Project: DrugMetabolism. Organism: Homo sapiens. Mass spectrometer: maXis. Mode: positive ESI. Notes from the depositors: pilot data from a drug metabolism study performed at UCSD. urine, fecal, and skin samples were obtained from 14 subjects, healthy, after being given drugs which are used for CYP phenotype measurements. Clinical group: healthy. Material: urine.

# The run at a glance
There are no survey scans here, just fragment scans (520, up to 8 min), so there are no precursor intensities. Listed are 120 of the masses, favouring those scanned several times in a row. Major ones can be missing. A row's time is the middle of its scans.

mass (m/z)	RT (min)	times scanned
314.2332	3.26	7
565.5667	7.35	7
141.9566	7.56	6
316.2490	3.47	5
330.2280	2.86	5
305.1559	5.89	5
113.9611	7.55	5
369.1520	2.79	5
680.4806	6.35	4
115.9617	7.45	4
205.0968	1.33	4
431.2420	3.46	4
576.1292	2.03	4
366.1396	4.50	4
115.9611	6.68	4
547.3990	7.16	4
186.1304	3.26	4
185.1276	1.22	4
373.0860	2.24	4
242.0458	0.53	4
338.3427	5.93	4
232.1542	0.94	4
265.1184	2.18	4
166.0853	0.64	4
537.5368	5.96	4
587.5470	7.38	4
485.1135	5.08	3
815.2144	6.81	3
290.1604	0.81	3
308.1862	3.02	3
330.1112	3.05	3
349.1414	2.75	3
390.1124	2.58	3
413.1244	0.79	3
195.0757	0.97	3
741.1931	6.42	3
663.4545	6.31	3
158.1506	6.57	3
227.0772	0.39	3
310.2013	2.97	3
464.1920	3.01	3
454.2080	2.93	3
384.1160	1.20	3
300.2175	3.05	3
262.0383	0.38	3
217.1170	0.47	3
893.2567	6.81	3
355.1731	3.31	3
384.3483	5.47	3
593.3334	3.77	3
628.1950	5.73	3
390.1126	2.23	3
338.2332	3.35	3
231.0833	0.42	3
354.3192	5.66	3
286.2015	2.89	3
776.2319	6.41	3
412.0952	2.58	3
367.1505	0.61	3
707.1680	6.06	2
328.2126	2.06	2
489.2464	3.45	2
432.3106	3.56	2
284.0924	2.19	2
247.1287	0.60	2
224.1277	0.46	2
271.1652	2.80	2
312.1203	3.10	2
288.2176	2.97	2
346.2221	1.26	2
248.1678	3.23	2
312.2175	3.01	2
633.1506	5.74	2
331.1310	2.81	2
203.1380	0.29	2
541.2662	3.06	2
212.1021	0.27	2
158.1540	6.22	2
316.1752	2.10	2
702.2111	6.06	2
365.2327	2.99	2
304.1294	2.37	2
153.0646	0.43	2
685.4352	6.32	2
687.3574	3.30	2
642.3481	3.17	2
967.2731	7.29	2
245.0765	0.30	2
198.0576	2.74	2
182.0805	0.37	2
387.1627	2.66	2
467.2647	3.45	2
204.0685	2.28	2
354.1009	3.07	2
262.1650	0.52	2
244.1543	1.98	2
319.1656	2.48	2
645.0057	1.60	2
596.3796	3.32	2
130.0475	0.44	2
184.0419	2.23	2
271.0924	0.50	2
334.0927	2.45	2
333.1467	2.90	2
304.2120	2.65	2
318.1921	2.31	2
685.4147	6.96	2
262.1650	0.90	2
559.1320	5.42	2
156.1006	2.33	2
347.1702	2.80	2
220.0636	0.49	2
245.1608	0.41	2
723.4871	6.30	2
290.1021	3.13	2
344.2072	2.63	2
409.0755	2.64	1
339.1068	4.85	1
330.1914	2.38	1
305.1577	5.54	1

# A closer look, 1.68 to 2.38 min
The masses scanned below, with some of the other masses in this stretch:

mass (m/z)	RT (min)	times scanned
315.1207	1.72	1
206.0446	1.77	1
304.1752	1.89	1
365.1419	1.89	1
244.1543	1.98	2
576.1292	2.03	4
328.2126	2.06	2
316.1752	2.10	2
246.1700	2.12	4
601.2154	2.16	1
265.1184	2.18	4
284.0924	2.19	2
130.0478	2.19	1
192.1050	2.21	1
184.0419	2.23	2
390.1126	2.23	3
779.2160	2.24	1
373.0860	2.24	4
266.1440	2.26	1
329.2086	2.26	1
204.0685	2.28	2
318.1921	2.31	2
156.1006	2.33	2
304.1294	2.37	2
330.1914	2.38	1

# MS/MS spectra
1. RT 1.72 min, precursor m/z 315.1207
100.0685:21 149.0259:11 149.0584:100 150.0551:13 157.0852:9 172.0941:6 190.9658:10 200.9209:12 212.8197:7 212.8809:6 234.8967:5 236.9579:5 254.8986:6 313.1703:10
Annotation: [M+H]+ of C18H18O5, probably Diethylene glycol dibenzoate, O=C(OCCOCCOC(=O)c1ccccc1)c1ccccc1. A better scan would help confirm this.
Fragment ions: 157.0852 C8H13O3+ (loss of C10H6O2) | 149.0584 C9H9O2+ (piece *CCOC(=O)c1ccccc1)
Possible structures for C18H18O5 [M+H]+ (probability): 0.83 Diethylene glycol dibenzoate, O=C(OCCOCCOC(=O)c1ccccc1)c1ccccc1 | 0.17 none of these

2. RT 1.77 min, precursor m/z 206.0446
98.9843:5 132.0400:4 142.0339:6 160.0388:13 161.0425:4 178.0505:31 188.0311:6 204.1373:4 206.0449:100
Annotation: Likely formula C10H7NO4 ([M+H]+, ion C10H8NO4+).
Fragment ions: 206.0449 precursor | 178.0505 C9H8NO3+ (loss of CO) | 160.0388 C9H6NO2+ (loss of CH2O2)
Possible structures for C10H7NO4 [M+H]+ (probability): 0.25 xanthurenic acid, O=C(O)c1cc(O)c2cccc(O)c2n1 | 0.05 6-hydroxykynurenic acid, O=C(O)c1cc(=O)c2cc(O)ccc2[nH]1 | 0.70 none of these

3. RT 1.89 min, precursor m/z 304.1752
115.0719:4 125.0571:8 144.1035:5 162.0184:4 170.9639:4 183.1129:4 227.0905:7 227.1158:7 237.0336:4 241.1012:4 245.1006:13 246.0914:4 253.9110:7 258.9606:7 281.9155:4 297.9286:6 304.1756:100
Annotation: Tentative composition C14H26NO6+. A better scan would help confirm this.

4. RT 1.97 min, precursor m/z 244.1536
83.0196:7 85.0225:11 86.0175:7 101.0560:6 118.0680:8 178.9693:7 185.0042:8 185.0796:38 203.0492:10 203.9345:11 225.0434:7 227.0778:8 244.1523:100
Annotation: The ion is C12H22NO4+. A better scan would help confirm this.

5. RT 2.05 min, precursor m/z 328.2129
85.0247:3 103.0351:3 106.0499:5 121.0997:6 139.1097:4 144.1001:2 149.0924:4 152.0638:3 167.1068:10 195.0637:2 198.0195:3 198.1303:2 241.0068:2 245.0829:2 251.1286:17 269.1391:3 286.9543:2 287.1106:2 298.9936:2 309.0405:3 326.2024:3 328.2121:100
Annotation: Neutral losses: C3H9N to 269.1391. Formula candidates: C17H30NO5+, score 0.34.

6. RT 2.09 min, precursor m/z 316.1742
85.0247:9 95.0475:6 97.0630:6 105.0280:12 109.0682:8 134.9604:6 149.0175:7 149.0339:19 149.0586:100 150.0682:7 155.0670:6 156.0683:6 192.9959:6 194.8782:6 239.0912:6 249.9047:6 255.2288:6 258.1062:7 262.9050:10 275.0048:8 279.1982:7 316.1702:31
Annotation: Tentatively 2-[2-[2-(2-hydroxyethoxy)ethoxy]ethoxy]ethyl benzoate, O=C(OCCOCCOCCOCCO)c1ccccc1 (C15H22O6, [M+NH4]+). A better scan would help confirm this.
Fragment ions: 239.0912 C12H15O5+ | 149.0586 C9H9O2+ | 97.0630 C6H9O+ | 95.0475 C6H7O+
Possible structures for C15H22O6 [M+NH4]+ (probability): 0.68 2-[2-[2-(2-hydroxyethoxy)ethoxy]ethoxy]ethyl benzoate, O=C(OCCOCCOCCOCCO)c1ccccc1 | 0.32 none of these

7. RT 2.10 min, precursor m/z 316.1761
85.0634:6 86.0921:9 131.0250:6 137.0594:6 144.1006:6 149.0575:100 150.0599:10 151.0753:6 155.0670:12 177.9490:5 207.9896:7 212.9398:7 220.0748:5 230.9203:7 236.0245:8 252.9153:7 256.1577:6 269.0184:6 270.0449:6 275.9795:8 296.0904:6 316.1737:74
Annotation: [M+NH4]+ of C15H22O6, probably 2-[2-[2-(2-hydroxyethoxy)ethoxy]ethoxy]ethyl benzoate, O=C(OCCOCCOCCOCCO)c1ccccc1. A better scan would help confirm this.
Fragment ions: 316.1737 precursor | 151.0753 C9H11O2+ (piece *CCOC(=O)c1ccccc1) | 149.0575 C9H9O2+ (piece *CCOC(=O)c1ccccc1) | 137.0594 C8H9O2+ (piece *COC(=O)c1ccccc1) | 85.0634 C5H9O+
Possible structures for C15H22O6 [M+NH4]+ (probability): 0.70 2-[2-[2-(2-hydroxyethoxy)ethoxy]ethoxy]ethyl benzoate, O=C(OCCOCCOCCOCCO)c1ccccc1 | 0.30 none of these

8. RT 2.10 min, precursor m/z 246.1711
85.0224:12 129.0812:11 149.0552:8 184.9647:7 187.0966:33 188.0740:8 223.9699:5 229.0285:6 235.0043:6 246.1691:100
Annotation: The ion is C12H24NO4+. A better scan would help confirm this.

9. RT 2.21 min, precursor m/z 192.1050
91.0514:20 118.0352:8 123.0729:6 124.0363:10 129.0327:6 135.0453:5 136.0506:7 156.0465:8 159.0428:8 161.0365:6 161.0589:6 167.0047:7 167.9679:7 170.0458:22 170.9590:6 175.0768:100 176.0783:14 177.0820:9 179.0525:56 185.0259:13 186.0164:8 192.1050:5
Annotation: Tentative composition C8H18NO2S+. A better scan would help confirm this. Much of the strong signal is not assigned to this ion.

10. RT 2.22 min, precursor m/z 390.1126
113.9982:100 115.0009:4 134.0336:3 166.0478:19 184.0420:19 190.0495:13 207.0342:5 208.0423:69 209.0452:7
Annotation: The ion is C18H20N3O5S+. Class: Lactams.
Fragment ions: 208.0423 C10H10NO2S+ (loss of C8H10N2O3) | 190.0495 C10H8NO3+ | 184.0420 C8H10NO2S+ | 166.0478 C8H8NO3+

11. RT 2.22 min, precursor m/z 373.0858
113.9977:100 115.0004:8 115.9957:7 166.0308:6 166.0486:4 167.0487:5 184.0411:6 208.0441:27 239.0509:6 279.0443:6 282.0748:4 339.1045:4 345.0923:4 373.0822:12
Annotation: Tentative composition C18H17N2O5S+. This ion alone may not settle the call.

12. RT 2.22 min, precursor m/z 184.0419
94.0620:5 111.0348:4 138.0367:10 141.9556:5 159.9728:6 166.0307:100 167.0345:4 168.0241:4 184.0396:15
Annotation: Tentative composition C8H10NO2S+. Possibly formed in the source.
Fragment ions: 166.0307 C8H8NOS+ (loss of H2O) | 138.0367 C7H8NS+ (loss of CH2O2)

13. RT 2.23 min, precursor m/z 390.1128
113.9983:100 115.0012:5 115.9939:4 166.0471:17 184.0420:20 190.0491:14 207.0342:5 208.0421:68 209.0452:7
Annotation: The ion is C18H20N3O5S+.

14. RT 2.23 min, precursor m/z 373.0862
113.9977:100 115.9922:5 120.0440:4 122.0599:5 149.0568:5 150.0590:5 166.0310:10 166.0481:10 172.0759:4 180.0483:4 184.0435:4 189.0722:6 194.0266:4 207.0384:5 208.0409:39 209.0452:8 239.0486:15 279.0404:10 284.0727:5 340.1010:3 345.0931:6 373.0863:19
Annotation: The ion is C18H17N2O5S+. This ion alone may not settle the call.

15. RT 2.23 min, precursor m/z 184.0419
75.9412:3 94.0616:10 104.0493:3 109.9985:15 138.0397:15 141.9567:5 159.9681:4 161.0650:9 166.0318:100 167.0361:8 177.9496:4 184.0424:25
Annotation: Tentative composition C8H10NO2S+. Possibly formed in the source.
Fragment ions: 184.0424 precursor | 166.0318 C8H8NOS+ (loss of H2O)

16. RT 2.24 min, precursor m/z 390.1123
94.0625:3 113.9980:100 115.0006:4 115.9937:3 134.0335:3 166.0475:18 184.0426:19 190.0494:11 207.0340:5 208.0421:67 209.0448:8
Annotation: The ion is C18H20N3O5S+. Class: Lactams.
Fragment ions: 208.0421 C10H10NO2S+ (loss of C8H10N2O3) | 190.0494 C10H8NO3+ | 184.0426 C8H10NO2S+ | 166.0475 C8H8NO3+

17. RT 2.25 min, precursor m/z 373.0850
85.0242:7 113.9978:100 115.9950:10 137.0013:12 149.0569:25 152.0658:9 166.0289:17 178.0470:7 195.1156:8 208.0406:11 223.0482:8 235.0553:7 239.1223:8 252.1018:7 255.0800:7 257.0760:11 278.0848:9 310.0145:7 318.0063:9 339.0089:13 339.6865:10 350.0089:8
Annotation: The ion is C18H17N2O5S+. This ion alone may not settle the call.

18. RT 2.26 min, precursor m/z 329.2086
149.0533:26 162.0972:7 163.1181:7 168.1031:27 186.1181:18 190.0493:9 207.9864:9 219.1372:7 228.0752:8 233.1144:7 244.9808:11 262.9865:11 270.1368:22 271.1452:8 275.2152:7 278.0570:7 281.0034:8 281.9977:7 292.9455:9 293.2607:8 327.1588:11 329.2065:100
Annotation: Tentative composition C16H29N2O5+. A better scan would help confirm this.

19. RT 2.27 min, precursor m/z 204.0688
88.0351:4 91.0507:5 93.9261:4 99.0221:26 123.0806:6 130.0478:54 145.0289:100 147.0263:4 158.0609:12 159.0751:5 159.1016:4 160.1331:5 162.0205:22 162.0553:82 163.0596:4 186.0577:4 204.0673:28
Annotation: Likely calcium adduct ion: CaC8H15NONa+.

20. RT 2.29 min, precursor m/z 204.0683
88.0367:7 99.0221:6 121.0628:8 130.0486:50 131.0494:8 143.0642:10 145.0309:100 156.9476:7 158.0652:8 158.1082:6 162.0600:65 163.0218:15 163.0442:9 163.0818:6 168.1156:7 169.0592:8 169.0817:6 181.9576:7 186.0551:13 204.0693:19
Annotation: Likely calcium adduct ion: CaC8H15NONa+.

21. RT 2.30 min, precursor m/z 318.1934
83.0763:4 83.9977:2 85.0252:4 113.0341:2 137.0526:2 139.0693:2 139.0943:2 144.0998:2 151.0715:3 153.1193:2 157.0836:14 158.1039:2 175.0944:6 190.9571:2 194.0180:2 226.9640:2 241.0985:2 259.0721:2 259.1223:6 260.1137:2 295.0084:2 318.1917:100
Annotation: Tentative composition C15H28NO6+. A better scan would help confirm this.

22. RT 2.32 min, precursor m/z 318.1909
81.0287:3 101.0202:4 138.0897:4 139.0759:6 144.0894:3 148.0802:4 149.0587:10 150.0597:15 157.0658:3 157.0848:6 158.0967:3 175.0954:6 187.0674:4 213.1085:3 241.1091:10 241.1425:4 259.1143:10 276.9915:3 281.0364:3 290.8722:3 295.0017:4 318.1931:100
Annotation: Tentative composition C15H28NO6+. A better scan would help confirm this.

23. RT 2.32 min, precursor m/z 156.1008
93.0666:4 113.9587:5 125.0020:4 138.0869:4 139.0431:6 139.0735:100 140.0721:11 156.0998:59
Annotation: Tentative composition C8H14NO2+.
Fragment ions: 156.0998 precursor | 139.0735 C8H11O2+ (loss of NH3)

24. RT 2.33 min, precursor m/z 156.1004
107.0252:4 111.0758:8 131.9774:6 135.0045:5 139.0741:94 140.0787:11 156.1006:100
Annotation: Tentative composition C8H14NO2+.
Fragment ions: 156.1006 precursor | 139.0741 C8H11O2+ (loss of NH3)

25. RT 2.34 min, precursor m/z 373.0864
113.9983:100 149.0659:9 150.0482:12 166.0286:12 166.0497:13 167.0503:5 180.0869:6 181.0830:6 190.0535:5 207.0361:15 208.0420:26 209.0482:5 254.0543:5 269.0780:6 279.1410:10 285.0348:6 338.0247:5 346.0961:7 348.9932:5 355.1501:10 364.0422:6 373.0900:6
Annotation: The ion is C18H17N2O5S+. This ion alone may not settle the call.

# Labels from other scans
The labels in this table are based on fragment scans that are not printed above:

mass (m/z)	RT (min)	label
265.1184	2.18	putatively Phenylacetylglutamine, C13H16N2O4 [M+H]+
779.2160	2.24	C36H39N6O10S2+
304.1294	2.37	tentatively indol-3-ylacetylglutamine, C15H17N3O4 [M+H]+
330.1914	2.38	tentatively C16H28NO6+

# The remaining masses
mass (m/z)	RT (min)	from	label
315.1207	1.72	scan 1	likely Diethylene glycol dibenzoate, C18H18O5 [M+H]+, usually a lab contaminant
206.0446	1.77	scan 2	probably C10H7NO4 [M+H]+
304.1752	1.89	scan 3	tentatively C14H26NO6+
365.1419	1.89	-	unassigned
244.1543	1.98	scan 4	probably C12H22NO4+
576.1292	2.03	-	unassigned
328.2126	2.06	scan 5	unassigned
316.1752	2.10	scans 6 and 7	likely 2-[2-[2-(2-hydroxyethoxy)ethoxy]ethoxy]ethyl benzoate, C15H22O6 [M+NH4]+, usually a lab contaminant
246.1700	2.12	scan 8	probably C12H24NO4+
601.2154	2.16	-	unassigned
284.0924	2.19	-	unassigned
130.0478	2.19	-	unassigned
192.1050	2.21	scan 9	tentatively C8H18NO2S+ (the spectrum may be mixed)
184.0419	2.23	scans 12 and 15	tentatively C8H10NO2S+
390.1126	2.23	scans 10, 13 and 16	C18H20N3O5S+
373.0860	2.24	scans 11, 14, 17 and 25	tentatively C18H17N2O5S+
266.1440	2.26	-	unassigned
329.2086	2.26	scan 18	tentatively C16H29N2O5+
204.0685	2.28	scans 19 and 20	probably a calcium adduct ion
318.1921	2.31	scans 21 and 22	tentatively C15H28NO6+
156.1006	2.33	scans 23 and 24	tentatively C8H14NO2+